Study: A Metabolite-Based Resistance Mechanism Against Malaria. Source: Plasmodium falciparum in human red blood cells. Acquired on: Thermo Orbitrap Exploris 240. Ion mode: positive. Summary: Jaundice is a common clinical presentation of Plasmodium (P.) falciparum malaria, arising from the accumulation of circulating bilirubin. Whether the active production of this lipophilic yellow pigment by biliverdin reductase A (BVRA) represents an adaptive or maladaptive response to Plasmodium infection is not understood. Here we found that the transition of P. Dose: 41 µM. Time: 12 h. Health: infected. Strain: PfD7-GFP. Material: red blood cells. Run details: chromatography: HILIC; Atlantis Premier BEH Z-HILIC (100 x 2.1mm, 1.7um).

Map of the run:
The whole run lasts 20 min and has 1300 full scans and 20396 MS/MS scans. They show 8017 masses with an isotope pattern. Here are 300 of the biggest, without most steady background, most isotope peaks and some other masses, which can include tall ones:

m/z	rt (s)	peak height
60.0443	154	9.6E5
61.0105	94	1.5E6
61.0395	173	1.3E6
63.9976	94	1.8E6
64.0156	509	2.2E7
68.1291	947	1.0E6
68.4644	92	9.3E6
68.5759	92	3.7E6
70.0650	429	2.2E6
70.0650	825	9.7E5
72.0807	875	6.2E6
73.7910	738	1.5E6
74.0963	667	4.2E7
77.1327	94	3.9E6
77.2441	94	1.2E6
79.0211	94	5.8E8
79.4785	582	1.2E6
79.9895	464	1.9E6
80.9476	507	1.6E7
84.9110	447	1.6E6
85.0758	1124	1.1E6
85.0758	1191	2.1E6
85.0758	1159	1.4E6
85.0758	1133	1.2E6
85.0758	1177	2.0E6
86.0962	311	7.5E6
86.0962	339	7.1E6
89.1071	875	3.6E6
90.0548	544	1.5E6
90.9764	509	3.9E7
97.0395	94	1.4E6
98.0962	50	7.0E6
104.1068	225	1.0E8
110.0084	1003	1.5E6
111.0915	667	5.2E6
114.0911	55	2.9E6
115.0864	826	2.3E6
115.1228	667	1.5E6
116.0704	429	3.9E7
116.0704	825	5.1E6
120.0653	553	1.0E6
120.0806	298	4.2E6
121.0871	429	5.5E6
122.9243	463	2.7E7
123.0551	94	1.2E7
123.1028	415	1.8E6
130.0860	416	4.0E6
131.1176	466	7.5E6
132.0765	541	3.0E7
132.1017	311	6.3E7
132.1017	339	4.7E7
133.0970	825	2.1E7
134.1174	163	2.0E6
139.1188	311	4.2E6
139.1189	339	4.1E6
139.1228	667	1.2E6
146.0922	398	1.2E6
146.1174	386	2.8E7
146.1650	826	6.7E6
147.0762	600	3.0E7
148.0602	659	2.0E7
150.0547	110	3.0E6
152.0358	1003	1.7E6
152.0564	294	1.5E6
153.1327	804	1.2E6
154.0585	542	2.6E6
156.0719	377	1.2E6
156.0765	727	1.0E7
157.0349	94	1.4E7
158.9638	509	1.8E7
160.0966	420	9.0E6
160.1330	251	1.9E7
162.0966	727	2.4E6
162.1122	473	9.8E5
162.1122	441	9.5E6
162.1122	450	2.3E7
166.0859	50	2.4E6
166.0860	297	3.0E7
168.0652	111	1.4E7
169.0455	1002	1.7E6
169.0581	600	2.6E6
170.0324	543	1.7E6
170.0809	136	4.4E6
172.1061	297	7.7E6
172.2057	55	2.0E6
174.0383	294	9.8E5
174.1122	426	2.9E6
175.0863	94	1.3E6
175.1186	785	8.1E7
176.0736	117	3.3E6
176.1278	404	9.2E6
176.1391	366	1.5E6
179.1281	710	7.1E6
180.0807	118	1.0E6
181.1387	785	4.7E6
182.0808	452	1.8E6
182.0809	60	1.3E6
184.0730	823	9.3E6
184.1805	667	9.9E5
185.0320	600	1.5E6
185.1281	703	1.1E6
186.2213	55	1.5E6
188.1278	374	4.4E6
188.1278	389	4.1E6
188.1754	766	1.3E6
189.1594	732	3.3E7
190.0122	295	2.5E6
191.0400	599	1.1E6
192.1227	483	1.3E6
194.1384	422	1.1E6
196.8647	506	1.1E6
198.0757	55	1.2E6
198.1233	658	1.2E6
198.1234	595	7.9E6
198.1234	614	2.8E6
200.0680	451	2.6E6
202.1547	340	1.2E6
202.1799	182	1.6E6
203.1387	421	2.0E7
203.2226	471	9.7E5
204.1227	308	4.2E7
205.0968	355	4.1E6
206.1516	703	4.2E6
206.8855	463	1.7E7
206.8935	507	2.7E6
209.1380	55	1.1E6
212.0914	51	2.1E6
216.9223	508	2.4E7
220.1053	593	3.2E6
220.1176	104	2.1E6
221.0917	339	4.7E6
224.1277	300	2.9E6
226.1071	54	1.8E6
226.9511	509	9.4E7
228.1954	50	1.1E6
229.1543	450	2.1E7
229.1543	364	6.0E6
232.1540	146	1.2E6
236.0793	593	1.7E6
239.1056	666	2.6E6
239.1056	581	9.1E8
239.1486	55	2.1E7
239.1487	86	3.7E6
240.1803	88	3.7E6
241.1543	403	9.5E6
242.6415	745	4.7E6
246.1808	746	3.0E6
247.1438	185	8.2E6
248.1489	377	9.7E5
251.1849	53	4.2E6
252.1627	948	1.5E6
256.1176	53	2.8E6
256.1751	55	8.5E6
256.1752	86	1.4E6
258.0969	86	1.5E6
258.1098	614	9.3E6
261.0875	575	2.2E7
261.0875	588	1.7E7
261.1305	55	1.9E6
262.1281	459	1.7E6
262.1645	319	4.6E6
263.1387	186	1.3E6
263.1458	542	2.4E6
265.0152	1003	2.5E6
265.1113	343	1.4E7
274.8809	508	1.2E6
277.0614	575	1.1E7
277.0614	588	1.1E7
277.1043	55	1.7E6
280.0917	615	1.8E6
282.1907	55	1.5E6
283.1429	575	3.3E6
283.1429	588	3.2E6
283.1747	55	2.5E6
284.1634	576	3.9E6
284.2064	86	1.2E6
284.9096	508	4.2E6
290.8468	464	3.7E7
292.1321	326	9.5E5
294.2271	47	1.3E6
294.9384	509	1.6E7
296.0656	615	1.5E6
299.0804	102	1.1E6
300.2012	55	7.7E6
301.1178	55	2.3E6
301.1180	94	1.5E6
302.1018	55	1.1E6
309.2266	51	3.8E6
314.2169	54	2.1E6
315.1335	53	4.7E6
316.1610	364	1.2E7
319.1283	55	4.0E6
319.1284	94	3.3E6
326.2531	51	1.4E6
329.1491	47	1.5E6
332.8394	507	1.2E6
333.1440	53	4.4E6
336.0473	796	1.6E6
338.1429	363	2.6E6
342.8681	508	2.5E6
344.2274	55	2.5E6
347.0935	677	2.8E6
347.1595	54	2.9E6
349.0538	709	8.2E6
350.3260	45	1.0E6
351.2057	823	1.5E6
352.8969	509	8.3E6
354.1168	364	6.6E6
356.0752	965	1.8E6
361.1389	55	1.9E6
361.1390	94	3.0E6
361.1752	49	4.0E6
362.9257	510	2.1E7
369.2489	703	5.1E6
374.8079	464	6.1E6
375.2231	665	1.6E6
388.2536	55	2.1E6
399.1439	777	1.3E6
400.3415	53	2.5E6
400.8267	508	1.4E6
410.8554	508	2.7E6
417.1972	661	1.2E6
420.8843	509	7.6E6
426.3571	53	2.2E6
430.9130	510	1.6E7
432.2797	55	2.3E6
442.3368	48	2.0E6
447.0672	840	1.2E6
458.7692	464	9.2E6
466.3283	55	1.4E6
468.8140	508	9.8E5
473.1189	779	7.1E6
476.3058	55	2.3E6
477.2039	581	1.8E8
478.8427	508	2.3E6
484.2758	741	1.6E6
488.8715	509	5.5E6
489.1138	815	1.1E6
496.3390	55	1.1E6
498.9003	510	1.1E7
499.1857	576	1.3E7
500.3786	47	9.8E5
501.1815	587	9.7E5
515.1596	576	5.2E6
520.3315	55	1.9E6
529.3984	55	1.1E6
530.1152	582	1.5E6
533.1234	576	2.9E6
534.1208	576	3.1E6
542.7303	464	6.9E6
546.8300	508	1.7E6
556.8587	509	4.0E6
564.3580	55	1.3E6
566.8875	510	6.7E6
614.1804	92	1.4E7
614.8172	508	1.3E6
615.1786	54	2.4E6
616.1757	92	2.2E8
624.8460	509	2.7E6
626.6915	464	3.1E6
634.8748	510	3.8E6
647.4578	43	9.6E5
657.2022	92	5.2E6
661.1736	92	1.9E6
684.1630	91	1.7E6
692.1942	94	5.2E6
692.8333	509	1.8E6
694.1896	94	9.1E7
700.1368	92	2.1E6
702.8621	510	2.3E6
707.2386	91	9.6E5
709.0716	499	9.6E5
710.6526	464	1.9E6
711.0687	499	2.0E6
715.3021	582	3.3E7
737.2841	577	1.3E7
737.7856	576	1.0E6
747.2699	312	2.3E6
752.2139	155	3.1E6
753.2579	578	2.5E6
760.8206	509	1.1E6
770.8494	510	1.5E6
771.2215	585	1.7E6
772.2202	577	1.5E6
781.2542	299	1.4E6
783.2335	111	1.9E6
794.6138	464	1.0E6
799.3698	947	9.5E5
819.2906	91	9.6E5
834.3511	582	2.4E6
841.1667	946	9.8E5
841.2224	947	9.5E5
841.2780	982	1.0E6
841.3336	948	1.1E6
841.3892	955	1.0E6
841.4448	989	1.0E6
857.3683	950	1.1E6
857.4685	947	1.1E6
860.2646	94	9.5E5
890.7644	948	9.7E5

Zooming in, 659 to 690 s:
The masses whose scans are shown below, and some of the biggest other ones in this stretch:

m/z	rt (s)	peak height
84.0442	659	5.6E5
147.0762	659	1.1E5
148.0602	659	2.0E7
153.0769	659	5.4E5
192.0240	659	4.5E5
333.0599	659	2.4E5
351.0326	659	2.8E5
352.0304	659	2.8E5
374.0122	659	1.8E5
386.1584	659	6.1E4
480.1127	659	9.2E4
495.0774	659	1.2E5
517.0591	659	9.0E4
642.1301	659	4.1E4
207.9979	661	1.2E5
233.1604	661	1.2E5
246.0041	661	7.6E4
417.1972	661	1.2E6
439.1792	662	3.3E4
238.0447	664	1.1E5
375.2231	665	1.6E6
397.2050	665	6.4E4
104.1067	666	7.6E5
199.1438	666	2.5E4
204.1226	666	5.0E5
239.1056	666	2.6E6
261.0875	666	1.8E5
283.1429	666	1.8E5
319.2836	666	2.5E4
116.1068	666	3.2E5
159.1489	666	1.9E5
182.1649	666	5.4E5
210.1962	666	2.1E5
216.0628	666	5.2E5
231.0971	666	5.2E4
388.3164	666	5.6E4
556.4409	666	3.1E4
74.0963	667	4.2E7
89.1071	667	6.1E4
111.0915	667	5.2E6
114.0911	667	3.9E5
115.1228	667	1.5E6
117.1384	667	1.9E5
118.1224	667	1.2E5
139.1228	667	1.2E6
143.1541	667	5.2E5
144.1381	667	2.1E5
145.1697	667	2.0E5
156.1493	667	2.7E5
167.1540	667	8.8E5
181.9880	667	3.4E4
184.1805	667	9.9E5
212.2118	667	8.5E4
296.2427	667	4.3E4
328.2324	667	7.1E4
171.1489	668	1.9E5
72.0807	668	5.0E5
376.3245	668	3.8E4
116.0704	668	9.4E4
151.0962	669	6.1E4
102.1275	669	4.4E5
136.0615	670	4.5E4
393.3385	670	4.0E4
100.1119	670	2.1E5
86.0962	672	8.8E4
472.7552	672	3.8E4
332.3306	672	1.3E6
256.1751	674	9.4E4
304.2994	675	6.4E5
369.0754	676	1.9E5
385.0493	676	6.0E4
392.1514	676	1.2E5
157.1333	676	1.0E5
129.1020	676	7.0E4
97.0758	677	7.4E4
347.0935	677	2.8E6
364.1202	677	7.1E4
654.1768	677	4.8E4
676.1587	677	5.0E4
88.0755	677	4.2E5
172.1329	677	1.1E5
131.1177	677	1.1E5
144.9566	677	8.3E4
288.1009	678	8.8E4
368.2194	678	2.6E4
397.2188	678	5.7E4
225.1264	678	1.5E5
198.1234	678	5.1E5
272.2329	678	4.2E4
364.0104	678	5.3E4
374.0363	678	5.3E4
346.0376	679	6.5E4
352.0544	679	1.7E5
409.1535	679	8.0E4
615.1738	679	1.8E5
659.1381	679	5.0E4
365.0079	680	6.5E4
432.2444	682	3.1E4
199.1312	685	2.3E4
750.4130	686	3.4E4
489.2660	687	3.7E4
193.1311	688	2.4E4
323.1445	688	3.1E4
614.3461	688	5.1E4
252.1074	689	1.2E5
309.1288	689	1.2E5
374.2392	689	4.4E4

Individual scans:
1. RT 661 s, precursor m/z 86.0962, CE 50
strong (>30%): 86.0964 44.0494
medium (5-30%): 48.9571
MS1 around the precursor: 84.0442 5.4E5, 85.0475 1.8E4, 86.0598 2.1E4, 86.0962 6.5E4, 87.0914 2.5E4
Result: C5H12N+; most likely C5H11N as [M+H]+. No structure assigned. This scan alone may not settle the call.
Possible structures (probability): Piperidine, C1CCNCC1 as [M+H]+ 28% | 4-aminopentan-2-ol, CC(N)CC(C)O as [M+H-H2O]+ 5% | 3-methylbutan-1-imine, CC(C)CC=N as [M+H]+ 3% | other 64%
Peaks: 86.0964 C5H12N+ (precursor) | 44.0494 C2H6N+ loss of C3H6

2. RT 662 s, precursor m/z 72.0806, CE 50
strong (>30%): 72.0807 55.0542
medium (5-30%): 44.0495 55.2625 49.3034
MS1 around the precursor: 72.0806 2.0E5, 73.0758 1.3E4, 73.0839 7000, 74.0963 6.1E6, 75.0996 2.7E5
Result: C4H10N+; most likely C4H9N as [M+H]+. No structure assigned.
Possible structures (probability): Pyrrolidine, C1CCNC1 as [M+H]+ 22% | 1-aminobutan-2-ol, CCC(O)CN as [M+H-H2O]+ 3% | other 75%
Peaks: 72.0807 C4H10N+ (precursor) | 55.0542 C4H7+ loss of NH3 | 44.0495 C2H6N+ loss of C2H4

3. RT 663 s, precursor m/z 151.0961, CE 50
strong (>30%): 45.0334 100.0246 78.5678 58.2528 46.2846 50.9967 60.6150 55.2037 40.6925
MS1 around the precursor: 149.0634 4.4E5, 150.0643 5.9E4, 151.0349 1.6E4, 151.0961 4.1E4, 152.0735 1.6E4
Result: Composition C6H15O4+; not identified further. Some main peaks are unassigned, so the spectrum may be mixed.

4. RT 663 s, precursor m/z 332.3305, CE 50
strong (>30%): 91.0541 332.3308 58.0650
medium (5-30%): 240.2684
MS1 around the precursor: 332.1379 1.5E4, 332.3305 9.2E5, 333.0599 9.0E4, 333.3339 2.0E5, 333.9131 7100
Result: Composition C23H42N+; not identified further. Likely class: Benzene and substituted derivatives.
Peaks: 332.3308 C23H42N+ (precursor) | 240.2684 C16H34N+ loss of C7H8 | 91.0541 C7H7+ | 58.0650 C3H8N+

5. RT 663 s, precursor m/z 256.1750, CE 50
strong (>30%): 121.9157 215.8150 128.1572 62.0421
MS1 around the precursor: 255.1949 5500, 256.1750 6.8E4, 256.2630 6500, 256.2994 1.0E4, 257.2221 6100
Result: Best ion formula, uncertain: C10H26NO6+. Another ion of the same compound would help confirm this. Some main peaks are unassigned, so the spectrum may be mixed.

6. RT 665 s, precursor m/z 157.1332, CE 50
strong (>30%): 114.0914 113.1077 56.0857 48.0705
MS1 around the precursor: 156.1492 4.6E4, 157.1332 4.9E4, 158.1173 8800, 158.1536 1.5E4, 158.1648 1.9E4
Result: C8H17N2O+; most likely C8H16N2O as [M+H]+. No structure assigned.
Possible structures for C8H16N2O [M+H]+ (probability): N-[3-(aziridin-1-yl)propyl]-N-methylacetamide, CC(=O)N(C)CCCN1CC1 10% | 1,4-dimethyl-2-(oxetan-3-yl)pyrazolidine, CC1CN(C)N(C2COC2)C1 3% | other 87%
Peaks: 114.0914 C6H12NO+ loss of C2H5N | 113.1077 C6H13N2+ loss of C2H4O

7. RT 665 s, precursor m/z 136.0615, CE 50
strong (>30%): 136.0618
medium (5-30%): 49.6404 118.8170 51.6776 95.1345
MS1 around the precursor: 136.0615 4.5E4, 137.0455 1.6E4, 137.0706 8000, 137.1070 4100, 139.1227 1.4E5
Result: Best ion formula, uncertain: C5H6N5+. This scan alone may not settle the call.

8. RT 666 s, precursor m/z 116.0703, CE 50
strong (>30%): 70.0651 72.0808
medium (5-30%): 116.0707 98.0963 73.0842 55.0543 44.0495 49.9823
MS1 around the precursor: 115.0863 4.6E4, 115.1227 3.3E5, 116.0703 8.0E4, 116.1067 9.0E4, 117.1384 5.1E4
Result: C5H10NO2+; most likely C5H9NO2 as [M+H]+. No structure assigned. The spectrum may be mixed.
Peaks: 116.0707 C5H10NO2+ (precursor) | 72.0808 C4H10N+ loss of CO2 | 70.0651 C4H8N+ loss of CH2O2 | 55.0543 C4H7+ loss of CH3NO2 | 44.0495 C2H6N+ loss of C3H4O2

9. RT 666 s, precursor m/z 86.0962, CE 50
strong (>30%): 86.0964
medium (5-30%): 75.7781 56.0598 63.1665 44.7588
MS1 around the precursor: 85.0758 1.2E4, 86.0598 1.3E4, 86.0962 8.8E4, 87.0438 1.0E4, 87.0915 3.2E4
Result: Composition C5H12N+; not identified further. This scan alone may not settle the call.

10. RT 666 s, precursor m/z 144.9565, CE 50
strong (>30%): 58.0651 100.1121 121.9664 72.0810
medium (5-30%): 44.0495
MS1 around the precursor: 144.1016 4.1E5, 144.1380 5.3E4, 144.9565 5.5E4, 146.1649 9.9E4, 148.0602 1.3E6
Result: Reads as inorganic or metal-containing ion. This scan alone may not settle the call. The spectrum may be mixed.

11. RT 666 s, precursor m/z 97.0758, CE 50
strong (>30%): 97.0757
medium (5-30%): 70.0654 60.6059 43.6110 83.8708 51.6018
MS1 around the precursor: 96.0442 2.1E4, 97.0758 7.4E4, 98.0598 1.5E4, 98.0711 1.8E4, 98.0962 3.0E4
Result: Composition C5H9N2+; not identified further. This scan alone may not settle the call.

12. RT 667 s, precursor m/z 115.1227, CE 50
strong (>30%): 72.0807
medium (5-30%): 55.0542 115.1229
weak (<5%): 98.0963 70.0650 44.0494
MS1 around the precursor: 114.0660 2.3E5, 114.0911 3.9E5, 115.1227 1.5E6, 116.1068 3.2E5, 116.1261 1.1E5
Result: C6H15N2+; most likely C6H14N2 as [M+H]+. No structure assigned.
Possible structures for C6H14N2 [M+H]+ (probability): 2,4,5-trimethylimidazolidine, CC1NC(C)C(C)N1 5% | 2-methyl-1,3-diazepane, CC1NCCCCN1 4% | N'-ethenylbutane-1,4-diamine, C=CNCCCCN 4% | 2-(aziridin-1-yl)-2-methylpropan-1-amine, CC(C)(CN)N1CC1 3% | other 84%
Peaks: 115.1229 C6H15N2+ (precursor) | 98.0963 C6H12N+ loss of NH3 | 72.0807 C4H10N+ loss of C2H5N | 55.0542 C4H7+ loss of C2H8N2

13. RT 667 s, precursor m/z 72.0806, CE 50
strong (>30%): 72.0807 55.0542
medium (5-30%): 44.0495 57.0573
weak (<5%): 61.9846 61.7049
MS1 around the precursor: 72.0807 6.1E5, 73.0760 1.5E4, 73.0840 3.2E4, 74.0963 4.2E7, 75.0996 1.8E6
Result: C4H10N+; most likely C4H9N as [M+H]+. No structure assigned.
Possible structures (probability): Pyrrolidine, C1CCNC1 as [M+H]+ 21% | 1-amino-2-methylpropan-2-ol, CC(C)(O)CN as [M+H-H2O]+ 5% | other 74%
Peaks: 72.0807 C4H10N+ (precursor) | 55.0542 C4H7+ loss of NH3 | 44.0495 C2H6N+ loss of C2H4

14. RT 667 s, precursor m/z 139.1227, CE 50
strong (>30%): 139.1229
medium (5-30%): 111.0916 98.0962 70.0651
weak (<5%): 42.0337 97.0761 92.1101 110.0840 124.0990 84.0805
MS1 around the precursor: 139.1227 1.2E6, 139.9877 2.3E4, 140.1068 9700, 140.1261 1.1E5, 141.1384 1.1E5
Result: Composition C8H15N2+; not identified further.
Peaks: 139.1229 C8H15N2+ (precursor) | 111.0916 C6H11N2+ loss of C2H4 | 98.0962 C6H12N+ loss of C2H3N | 97.0761 C5H9N2+ loss of C3H6 | 84.0805 C5H10N+ loss of C3H5N | 70.0651 C4H8N+ loss of C4H7N | 42.0337 C2H4N+ loss of C6H11N

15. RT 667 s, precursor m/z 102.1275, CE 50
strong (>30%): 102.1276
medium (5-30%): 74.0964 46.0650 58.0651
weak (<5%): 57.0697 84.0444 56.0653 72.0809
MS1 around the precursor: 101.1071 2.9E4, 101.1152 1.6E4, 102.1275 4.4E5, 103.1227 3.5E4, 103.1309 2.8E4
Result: Composition C6H16N+; not identified further. Likely class: Organonitrogen compounds.
Peaks: 102.1276 C6H16N+ (precursor) | 74.0964 C4H12N+ loss of C2H4 | 72.0809 C4H10N+ loss of C2H6 | 58.0651 C3H8N+ loss of C3H8 | 57.0697 C4H9+ loss of C2H7N | 46.0650 C2H8N+ loss of C4H8

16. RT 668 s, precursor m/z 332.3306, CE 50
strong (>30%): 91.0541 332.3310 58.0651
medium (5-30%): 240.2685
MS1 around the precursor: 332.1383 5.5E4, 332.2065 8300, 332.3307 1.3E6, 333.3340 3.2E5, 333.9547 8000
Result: Composition C23H42N+; not identified further. Likely class: Benzene and substituted derivatives.
Peaks: 332.3310 C23H42N+ (precursor) | 240.2685 C16H34N+ loss of C7H8 | 91.0541 C7H7+ | 58.0651 C3H8N+

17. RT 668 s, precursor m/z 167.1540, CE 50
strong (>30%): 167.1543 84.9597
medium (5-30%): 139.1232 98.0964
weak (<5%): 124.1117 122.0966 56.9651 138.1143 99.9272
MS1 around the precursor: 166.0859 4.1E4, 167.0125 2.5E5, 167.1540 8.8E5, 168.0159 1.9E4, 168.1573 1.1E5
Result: Composition C10H19N2+; not identified further. Another ion of the same compound would help confirm this.

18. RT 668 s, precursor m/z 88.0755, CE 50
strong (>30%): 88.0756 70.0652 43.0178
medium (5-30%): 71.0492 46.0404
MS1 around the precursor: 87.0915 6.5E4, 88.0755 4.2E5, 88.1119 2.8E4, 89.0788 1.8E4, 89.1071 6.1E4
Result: Composition C4H10NO+; not identified further. May be an in-source fragment.
Peaks: 88.0756 C4H10NO+ (precursor) | 71.0492 C4H7O+ loss of NH3 | 70.0652 C4H8N+ loss of H2O | 43.0178 C2H3O+ loss of C2H7N

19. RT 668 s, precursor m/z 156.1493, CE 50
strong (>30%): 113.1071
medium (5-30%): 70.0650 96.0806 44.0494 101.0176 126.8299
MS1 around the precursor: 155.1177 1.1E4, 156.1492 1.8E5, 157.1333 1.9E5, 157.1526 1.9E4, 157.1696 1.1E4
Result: C8H18N3+; most likely C8H17N3 as [M+H]+. No structure assigned.
Peaks: 113.1071 C6H13N2+ loss of C2H5N | 96.0806 C6H10N+ loss of C2H8N2 | 70.0650 C4H8N+ loss of C4H10N2 | 44.0494 C2H6N+ loss of C6H12N2

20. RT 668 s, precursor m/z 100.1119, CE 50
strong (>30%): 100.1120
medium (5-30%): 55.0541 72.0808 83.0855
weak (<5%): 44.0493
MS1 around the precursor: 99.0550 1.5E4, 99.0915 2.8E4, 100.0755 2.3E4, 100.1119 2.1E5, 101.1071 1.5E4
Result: C6H14N+; most likely C6H13N as [M+H]+. No structure assigned.
Possible structures for C6H13N [M+H]+ (probability): Cyclohexylamine, NC1CCCCC1 8% | CC1CCCCN1 7% | other 85%
Peaks: 100.1120 C6H14N+ (precursor) | 83.0855 C6H11+ loss of NH3 | 72.0808 C4H10N+ loss of C2H4 | 55.0541 C4H7+ loss of C2H7N | 44.0493 C2H6N+ loss of C4H8

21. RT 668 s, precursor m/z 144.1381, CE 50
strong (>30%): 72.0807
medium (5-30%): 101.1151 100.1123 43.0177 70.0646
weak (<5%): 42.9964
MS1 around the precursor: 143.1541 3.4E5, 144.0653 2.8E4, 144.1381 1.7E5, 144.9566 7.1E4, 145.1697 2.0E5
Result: C8H18NO+; most likely C8H17NO as [M+H]+. No structure assigned.
Peaks: 100.1123 C6H14N+ loss of C2H4O | 72.0807 C4H10N+ loss of C4H8O | 70.0646 C4H8N+ loss of C4H10O | 43.0177 C2H3O+ loss of C6H15N

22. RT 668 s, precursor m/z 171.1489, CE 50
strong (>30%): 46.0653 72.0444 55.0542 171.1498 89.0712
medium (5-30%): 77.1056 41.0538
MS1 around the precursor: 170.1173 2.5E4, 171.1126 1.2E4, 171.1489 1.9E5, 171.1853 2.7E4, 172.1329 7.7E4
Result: C9H19N2O+; most likely C9H18N2O as [M+H]+. No structure assigned. Likely class: Organic carbonic acids and derivatives.
Possible structures for C9H18N2O [M+H]+ (probability): 3-Cyclohexyl-1,1-dimethylurea, CN(C)C(=O)NC1CCCCC1 30% | other 70%
Peaks: 171.1498 C9H19N2O+ (precursor) | 89.0712 C3H9N2O+ loss of C6H10 | 72.0444 C3H6NO+ loss of C6H13N | 55.0542 C4H7+ loss of C5H12N2O | 46.0653 C2H8N+ loss of C7H11NO

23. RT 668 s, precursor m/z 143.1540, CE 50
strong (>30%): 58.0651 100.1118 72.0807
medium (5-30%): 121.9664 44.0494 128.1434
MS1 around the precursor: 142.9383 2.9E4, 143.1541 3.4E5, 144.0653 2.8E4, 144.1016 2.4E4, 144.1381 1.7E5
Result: Composition C8H19N2+; not identified further.
Peaks: 100.1118 C6H14N+ loss of C2H5N | 72.0807 C4H10N+ loss of C4H9N | 58.0651 C3H8N+ loss of C5H11N | 44.0494 C2H6N+ loss of C6H13N

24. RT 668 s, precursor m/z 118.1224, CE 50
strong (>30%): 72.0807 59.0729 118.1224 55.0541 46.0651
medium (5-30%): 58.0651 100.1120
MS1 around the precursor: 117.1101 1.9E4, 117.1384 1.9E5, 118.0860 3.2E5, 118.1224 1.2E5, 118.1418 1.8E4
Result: Composition C6H16NO+; not identified further.
Possible structures for C6H16NO [M]+ (probability): 2-methylcholine, CC(O)C[N+](C)(C)C 10% | other 90%
Peaks: 118.1224 C6H16NO+ (precursor) | 100.1120 C6H14N+ loss of H2O | 72.0807 C4H10N+ loss of C2H6O | 58.0651 C3H8N+ loss of C3H8O | 55.0541 C4H7+ | 46.0651 C2H8N+ loss of C4H8O

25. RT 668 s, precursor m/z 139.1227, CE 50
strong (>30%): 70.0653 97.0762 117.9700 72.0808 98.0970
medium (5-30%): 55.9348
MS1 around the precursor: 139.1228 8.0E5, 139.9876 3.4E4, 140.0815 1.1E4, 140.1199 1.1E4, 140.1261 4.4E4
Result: Appears at about the same time as scan 17, which has this ion among its fragments, so it may be a piece formed before the scan. Going by this scan only: Composition C8H15N2+; not identified further.
Peaks: 98.0970 C6H12N+ loss of C2H3N | 97.0762 C5H9N2+ loss of C3H6 | 72.0808 C4H10N+ loss of C4H5N | 70.0653 C4H8N+ loss of C4H7N

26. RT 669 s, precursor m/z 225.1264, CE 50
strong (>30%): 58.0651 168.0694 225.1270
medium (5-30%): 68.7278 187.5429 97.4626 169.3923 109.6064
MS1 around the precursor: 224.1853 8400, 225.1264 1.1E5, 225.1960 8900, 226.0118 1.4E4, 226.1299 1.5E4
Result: Composition C8H21N2O3S+; not identified further. Likely class: Organic sulfonic acids and derivatives.
Peaks: 225.1270 C8H21N2O3S+ (precursor) | 168.0694 C5H14NO3S+ loss of C3H7N | 58.0651 C3H8N+ loss of C5H13NO3S

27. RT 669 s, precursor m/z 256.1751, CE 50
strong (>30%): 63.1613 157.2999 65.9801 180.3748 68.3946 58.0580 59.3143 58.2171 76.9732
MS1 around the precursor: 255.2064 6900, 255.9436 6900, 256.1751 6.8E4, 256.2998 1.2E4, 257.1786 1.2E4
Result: Best ion formula, uncertain: C10H26NO6+. Another ion of the same compound would help confirm this. Some main peaks are unassigned, so the spectrum may be mixed.

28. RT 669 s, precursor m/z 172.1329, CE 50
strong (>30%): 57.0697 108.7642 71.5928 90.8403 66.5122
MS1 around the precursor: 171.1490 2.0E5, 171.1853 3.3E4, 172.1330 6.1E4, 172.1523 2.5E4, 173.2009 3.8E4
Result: Composition C9H18NO2+; not identified further. This scan alone may not settle the call. Some main peaks are unassigned, so the spectrum may be mixed.

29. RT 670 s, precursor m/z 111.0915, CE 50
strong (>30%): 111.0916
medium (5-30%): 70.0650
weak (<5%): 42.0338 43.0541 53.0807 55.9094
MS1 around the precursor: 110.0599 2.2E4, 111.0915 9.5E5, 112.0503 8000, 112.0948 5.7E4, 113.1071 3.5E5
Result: Composition C6H11N2+; not identified further.
Peaks: 111.0916 C6H11N2+ (precursor) | 70.0650 C4H8N+ loss of C2H3N | 43.0541 C3H7+ loss of C3H4N2 | 42.0338 C2H4N+ loss of C4H7N

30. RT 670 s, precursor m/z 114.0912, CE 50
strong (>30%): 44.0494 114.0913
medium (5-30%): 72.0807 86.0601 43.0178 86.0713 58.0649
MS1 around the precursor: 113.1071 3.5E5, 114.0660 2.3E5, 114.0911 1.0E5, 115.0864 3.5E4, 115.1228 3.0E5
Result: Composition C6H12NO+; not identified further.
Peaks: 114.0913 C6H12NO+ (precursor) | 86.0601 C4H8NO+ loss of C2H4 | 72.0807 C4H10N+ loss of C2H2O | 58.0649 C3H8N+ loss of C3H4O | 44.0494 C2H6N+ loss of C4H6O | 43.0178 C2H3O+ loss of C4H9N

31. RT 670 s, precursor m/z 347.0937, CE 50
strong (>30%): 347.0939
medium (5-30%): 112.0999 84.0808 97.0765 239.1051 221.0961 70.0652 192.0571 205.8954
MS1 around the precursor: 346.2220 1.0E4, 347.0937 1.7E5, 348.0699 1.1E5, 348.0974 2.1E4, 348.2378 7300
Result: C10H23N2O7S2+; most likely C10H22N2O7S2 as [M+H]+. No structure assigned. Likely class: Diazinanes.
Possible structures for C10H22N2O7S2 [M+H]+ (probability): O=S(=O)(O)CCOCCN1CCN(CCS(=O)(=O)O)CC1 (in silico) 21% | O=S(=O)(O)CCOS(=O)(=O)CCN1CCN(CCO)CC1 5% | other 74%
Peaks: 347.0939 C10H23N2O7S2+ (precursor) | 239.1051 C8H19N2O4S+ loss of C2H4O3S | 221.0961 C8H17N2O3S+ loss of C2H6O4S | 97.0765 C5H9N2+ | 84.0808 C5H10N+ | 70.0652 C4H8N+

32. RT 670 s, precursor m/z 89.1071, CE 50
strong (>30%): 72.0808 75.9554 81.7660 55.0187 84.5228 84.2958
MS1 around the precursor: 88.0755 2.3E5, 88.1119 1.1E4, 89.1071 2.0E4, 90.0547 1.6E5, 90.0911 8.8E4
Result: C4H13N2+; most likely C4H12N2 as [M+H]+. No structure assigned. Some main peaks are unassigned, so the spectrum may be mixed. The spectrum may be mixed.

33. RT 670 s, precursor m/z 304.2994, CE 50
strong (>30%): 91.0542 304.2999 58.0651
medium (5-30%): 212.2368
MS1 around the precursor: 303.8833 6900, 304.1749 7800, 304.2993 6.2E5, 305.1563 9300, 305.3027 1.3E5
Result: [M]+ of C21H38N: Benzododecinium, CCCCCCCCCCCC[N+](C)(C)Cc1ccccc1, or an isomer much like it.
Peaks: 304.2999 C21H38N+ (precursor) | 212.2368 C14H30N+ loss of C7H8 | 91.0542 C7H7+ | 58.0651 C3H8N+

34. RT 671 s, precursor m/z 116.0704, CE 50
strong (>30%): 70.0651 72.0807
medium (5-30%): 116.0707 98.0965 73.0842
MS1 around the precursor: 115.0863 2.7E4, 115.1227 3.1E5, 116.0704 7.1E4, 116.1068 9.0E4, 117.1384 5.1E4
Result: [M+H]+ of C5H9NO2: Proline, O=C(O)C1CCCN1.
Possible structures for C5H9NO2 [M+H]+ (probability): Proline, O=C(O)C1CCCN1 94% | other 6%
Peaks: 116.0707 C5H10NO2+ (precursor) | 72.0807 C4H10N+ loss of CO2 | 70.0651 C4H8N+ pyrrolinium (proline/pyrrolidine immonium)

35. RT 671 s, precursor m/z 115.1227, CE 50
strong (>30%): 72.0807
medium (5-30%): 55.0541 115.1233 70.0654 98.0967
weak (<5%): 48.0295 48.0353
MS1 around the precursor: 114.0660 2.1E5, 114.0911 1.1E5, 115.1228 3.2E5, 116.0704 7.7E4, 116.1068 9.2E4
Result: C6H15N2+; most likely C6H14N2 as [M+H]+. No structure assigned.
Possible structures for C6H14N2 [M+H]+ (probability): 2,4,5-trimethylimidazolidine, CC1NC(C)C(C)N1 5% | 2-methyl-1,3-diazepane, CC1NCCCCN1 4% | N'-ethenylbutane-1,4-diamine, C=CNCCCCN 4% | 2-(aziridin-1-yl)-2-methylpropan-1-amine, CC(C)(CN)N1CC1 3% | other 84%
Peaks: 115.1233 C6H15N2+ (precursor) | 98.0967 C6H12N+ loss of NH3 | 72.0807 C4H10N+ loss of C2H5N | 70.0654 C4H8N+ loss of C2H7N | 55.0541 C4H7+ loss of C2H8N2

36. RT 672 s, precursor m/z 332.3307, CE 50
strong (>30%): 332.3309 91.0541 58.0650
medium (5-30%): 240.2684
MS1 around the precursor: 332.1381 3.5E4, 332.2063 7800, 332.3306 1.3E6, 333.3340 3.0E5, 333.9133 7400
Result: Composition C23H42N+; not identified further. Likely class: Benzene and substituted derivatives.
Peaks: 332.3309 C23H42N+ (precursor) | 240.2684 C16H34N+ loss of C7H8 | 91.0541 C7H7+ | 58.0650 C3H8N+

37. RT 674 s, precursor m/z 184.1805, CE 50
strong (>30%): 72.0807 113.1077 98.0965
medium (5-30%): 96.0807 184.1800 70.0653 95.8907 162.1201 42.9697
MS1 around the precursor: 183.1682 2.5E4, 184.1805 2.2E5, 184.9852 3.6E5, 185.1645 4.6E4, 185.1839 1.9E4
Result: C10H22N3+; most likely C10H21N3 as [M+H]+. No structure assigned.
Possible structures for C10H21N3 [M+H]+ (probability): N'-(3,4,5,6-tetrahydro-2H-azepin-7-yl)butane-1,4-diamine, NCCCCNC1=NCCCCC1 18% | other 82%
Peaks: 184.1800 C10H22N3+ (precursor) | 113.1077 C6H13N2+ loss of C4H9N | 98.0965 C6H12N+ loss of C4H10N2 | 96.0807 C6H10N+ loss of C4H12N2 | 72.0807 C4H10N+ loss of C6H12N2 | 70.0653 C4H8N+ loss of C6H14N2

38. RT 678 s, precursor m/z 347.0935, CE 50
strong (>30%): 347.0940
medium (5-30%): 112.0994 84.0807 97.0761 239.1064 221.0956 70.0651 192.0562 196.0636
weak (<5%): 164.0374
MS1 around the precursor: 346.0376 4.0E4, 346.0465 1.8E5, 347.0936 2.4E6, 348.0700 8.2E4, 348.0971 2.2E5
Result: C10H23N2O7S2+; most likely C10H22N2O7S2 as [M+H]+. No structure assigned.
Possible structures for C10H22N2O7S2 [M+H]+ (probability): O=S(=O)(O)CCOCCN1CCN(CCS(=O)(=O)O)CC1 (in silico) 21% | O=S(=O)(O)CCOS(=O)(=O)CCN1CCN(CCO)CC1 5% | other 74%
Peaks: 347.0940 C10H23N2O7S2+ (precursor) | 239.1064 C8H19N2O4S+ loss of C2H4O3S | 221.0956 C8H17N2O3S+ loss of C2H6O4S | 196.0636 C6H14NO4S+ loss of C4H9NO3S | 164.0374 C5H10NO3S+ loss of C5H13NO4S | 97.0761 C5H9N2+ | 84.0807 C5H10N+ | 70.0651 C4H8N+

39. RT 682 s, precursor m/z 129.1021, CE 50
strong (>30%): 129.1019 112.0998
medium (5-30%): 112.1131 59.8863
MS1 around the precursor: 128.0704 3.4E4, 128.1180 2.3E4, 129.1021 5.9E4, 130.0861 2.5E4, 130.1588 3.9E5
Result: Composition C6H13N2O+; not identified further.

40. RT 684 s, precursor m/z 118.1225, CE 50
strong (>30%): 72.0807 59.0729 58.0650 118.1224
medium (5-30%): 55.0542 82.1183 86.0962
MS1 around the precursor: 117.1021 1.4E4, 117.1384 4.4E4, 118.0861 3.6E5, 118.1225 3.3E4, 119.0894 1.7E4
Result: Composition C6H16NO+; not identified further.
Possible structures for C6H16NO [M]+ (probability): 2-methylcholine, CC(O)C[N+](C)(C)C 10% | other 90%
Peaks: 118.1224 C6H16NO+ (precursor) | 86.0962 C5H12N+ loss of CH4O | 72.0807 C4H10N+ loss of C2H6O | 58.0650 C3H8N+ loss of C3H8O | 55.0542 C4H7+

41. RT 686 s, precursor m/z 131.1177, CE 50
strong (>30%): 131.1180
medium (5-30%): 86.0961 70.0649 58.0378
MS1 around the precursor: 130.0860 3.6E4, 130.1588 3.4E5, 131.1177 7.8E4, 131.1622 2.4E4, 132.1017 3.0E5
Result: C6H15N2O+; most likely C6H14N2O as [M+H]+. No structure assigned.
Possible structures for C6H14N2O [M+H]+ (probability): 2-(dimethylamino)butanamide, CCC(C(N)=O)N(C)C 4% | N,N-dimethylpyrrolidin-3-amine oxide, C[N+](C)([O-])C1CCNC1 (in silico) 4% | 3-methyl-2-(methylamino)butanamide, CNC(C(N)=O)C(C)C 3% | other 89%
Peaks: 131.1180 C6H15N2O+ (precursor) | 86.0961 C5H12N+ loss of CH3NO | 70.0649 C4H8N+ loss of C2H7NO

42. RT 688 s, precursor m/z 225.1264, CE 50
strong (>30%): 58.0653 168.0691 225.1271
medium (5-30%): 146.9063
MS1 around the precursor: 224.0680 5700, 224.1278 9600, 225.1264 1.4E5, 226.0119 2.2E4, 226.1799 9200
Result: C8H21N2O3S+; most likely C8H20N2O3S as [M+H]+. No structure assigned.
Peaks: 225.1271 C8H21N2O3S+ (precursor) | 168.0691 C5H14NO3S+ loss of C3H7N | 58.0653 C3H8N+ loss of C5H13NO3S

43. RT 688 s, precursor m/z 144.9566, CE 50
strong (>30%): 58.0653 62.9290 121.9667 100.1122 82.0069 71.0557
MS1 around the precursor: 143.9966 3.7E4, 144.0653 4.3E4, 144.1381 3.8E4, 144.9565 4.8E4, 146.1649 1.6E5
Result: Reads as inorganic or metal-containing ion. The spectrum may be mixed.

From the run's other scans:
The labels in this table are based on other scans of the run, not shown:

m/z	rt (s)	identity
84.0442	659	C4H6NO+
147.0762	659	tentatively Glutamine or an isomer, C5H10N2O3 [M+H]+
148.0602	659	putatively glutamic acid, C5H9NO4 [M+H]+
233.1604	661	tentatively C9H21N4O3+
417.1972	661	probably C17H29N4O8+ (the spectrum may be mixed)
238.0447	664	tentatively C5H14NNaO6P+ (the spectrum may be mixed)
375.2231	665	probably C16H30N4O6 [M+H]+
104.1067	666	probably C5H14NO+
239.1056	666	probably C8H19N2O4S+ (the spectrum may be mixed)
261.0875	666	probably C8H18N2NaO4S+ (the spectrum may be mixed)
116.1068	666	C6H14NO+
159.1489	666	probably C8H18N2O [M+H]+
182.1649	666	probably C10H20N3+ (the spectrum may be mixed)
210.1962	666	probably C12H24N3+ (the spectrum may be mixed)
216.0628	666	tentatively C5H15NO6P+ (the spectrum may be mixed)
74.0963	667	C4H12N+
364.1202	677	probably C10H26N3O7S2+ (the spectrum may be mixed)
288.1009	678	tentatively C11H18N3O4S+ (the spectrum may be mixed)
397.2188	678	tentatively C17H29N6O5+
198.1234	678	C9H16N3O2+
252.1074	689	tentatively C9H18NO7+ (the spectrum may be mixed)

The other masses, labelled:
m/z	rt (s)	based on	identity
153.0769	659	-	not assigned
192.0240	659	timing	probably [M+2Na-H]+ of the molecule that gives 148.0602 (putatively glutamic acid)
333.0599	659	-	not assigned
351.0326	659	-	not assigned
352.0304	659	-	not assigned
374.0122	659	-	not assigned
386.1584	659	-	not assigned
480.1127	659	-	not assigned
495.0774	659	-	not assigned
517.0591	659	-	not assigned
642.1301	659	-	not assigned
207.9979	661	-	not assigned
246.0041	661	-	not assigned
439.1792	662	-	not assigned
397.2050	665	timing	probably [M+Na]+ of the molecule that gives 375.2231 (C16H30N4O6)
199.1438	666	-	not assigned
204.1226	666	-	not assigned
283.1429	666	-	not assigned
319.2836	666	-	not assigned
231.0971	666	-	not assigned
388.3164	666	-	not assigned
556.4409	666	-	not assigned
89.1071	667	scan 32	probably C4H12N2 [M+H]+ (the spectrum may be mixed)
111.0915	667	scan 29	C6H11N2+
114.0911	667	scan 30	C6H12NO+
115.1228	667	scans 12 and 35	probably C6H14N2 [M+H]+
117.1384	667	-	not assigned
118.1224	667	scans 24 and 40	C6H16NO+
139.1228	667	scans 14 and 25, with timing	C8H15N2+, probably an in-source fragment of the molecule that gives 167.1540 (C10H19N2+)
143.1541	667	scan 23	C8H19N2+
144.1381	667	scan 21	probably C8H17NO [M+H]+
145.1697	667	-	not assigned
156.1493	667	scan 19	probably C8H17N3 [M+H]+
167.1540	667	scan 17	probably C10H19N2+
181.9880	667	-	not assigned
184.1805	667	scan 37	probably C10H21N3 [M+H]+
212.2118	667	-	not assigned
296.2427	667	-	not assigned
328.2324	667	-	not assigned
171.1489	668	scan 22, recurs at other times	probably C9H18N2O [M+H]+ (perhaps background, or a peak's tail)
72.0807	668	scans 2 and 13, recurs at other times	probably C4H9N [M+H]+ (perhaps background, or a peak's tail)
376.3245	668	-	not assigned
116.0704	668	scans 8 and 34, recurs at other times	Proline, C5H9NO2 [M+H]+ (perhaps background, or a peak's tail)
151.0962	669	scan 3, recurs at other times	probably C6H15O4+ (the spectrum may be mixed) (perhaps background, or a peak's tail)
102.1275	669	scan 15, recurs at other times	C6H16N+ (perhaps background, or a peak's tail)
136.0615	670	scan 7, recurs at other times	tentatively C5H6N5+ (perhaps background, or a peak's tail)
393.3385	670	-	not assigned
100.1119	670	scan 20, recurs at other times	probably C6H13N [M+H]+ (perhaps background, or a peak's tail)
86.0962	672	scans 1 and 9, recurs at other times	probably C5H11N [M+H]+ (perhaps background, or a peak's tail)
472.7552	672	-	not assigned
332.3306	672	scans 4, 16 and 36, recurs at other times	C23H42N+ (perhaps background, or a peak's tail)
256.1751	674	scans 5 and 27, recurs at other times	tentatively C10H26NO6+ (the spectrum may be mixed) (perhaps background, or a peak's tail)
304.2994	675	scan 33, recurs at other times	Benzododecinium or an isomer, C21H38N [M]+, usually a lab contaminant (perhaps background, or a peak's tail)
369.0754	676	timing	probably [M+Na]+ of the molecule that gives 347.0935 (C10H22N2O7S2)
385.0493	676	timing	probably [M+K]+ of the molecule that gives 347.0935 (C10H22N2O7S2)
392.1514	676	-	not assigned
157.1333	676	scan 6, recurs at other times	probably C8H16N2O [M+H]+ (perhaps background, or a peak's tail)
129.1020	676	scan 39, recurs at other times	C6H13N2O+ (perhaps background, or a peak's tail)
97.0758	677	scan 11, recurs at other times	probably C5H9N2+ (perhaps background, or a peak's tail)
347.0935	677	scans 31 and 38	probably C10H22N2O7S2 [M+H]+
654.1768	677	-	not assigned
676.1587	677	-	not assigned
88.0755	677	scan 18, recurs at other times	C4H10NO+ (perhaps background, or a peak's tail)
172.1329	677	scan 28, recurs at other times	probably C9H18NO2+ (the spectrum may be mixed) (perhaps background, or a peak's tail)
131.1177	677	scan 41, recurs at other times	probably C6H14N2O [M+H]+ (perhaps background, or a peak's tail)
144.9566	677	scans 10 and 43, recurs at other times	probably an inorganic or metal-containing ion (perhaps background, or a peak's tail)
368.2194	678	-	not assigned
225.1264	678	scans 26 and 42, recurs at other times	probably C8H20N2O3S [M+H]+ (perhaps background, or a peak's tail)
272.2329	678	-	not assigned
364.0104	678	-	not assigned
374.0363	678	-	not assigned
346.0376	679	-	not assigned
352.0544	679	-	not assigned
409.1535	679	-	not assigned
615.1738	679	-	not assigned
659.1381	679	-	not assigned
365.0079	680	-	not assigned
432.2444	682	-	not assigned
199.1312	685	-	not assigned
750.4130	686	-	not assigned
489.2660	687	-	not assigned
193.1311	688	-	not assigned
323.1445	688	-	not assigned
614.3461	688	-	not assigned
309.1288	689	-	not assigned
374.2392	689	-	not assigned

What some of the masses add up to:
- At 659 s, 2 masses probably come from one molecule, putatively glutamic acid (C5H9NO4): 148.0602 [M+H]+ and 192.0240 [M+2Na-H]+.
- At 665 s, 2 masses probably come from one molecule, C16H30N4O6: 375.2231 [M+H]+ and 397.2050 [M+Na]+.
- At 677 s, 3 masses probably come from one molecule, C10H22N2O7S2: 347.0935 [M+H]+, 369.0754 [M+Na]+ and 385.0493 [M+K]+.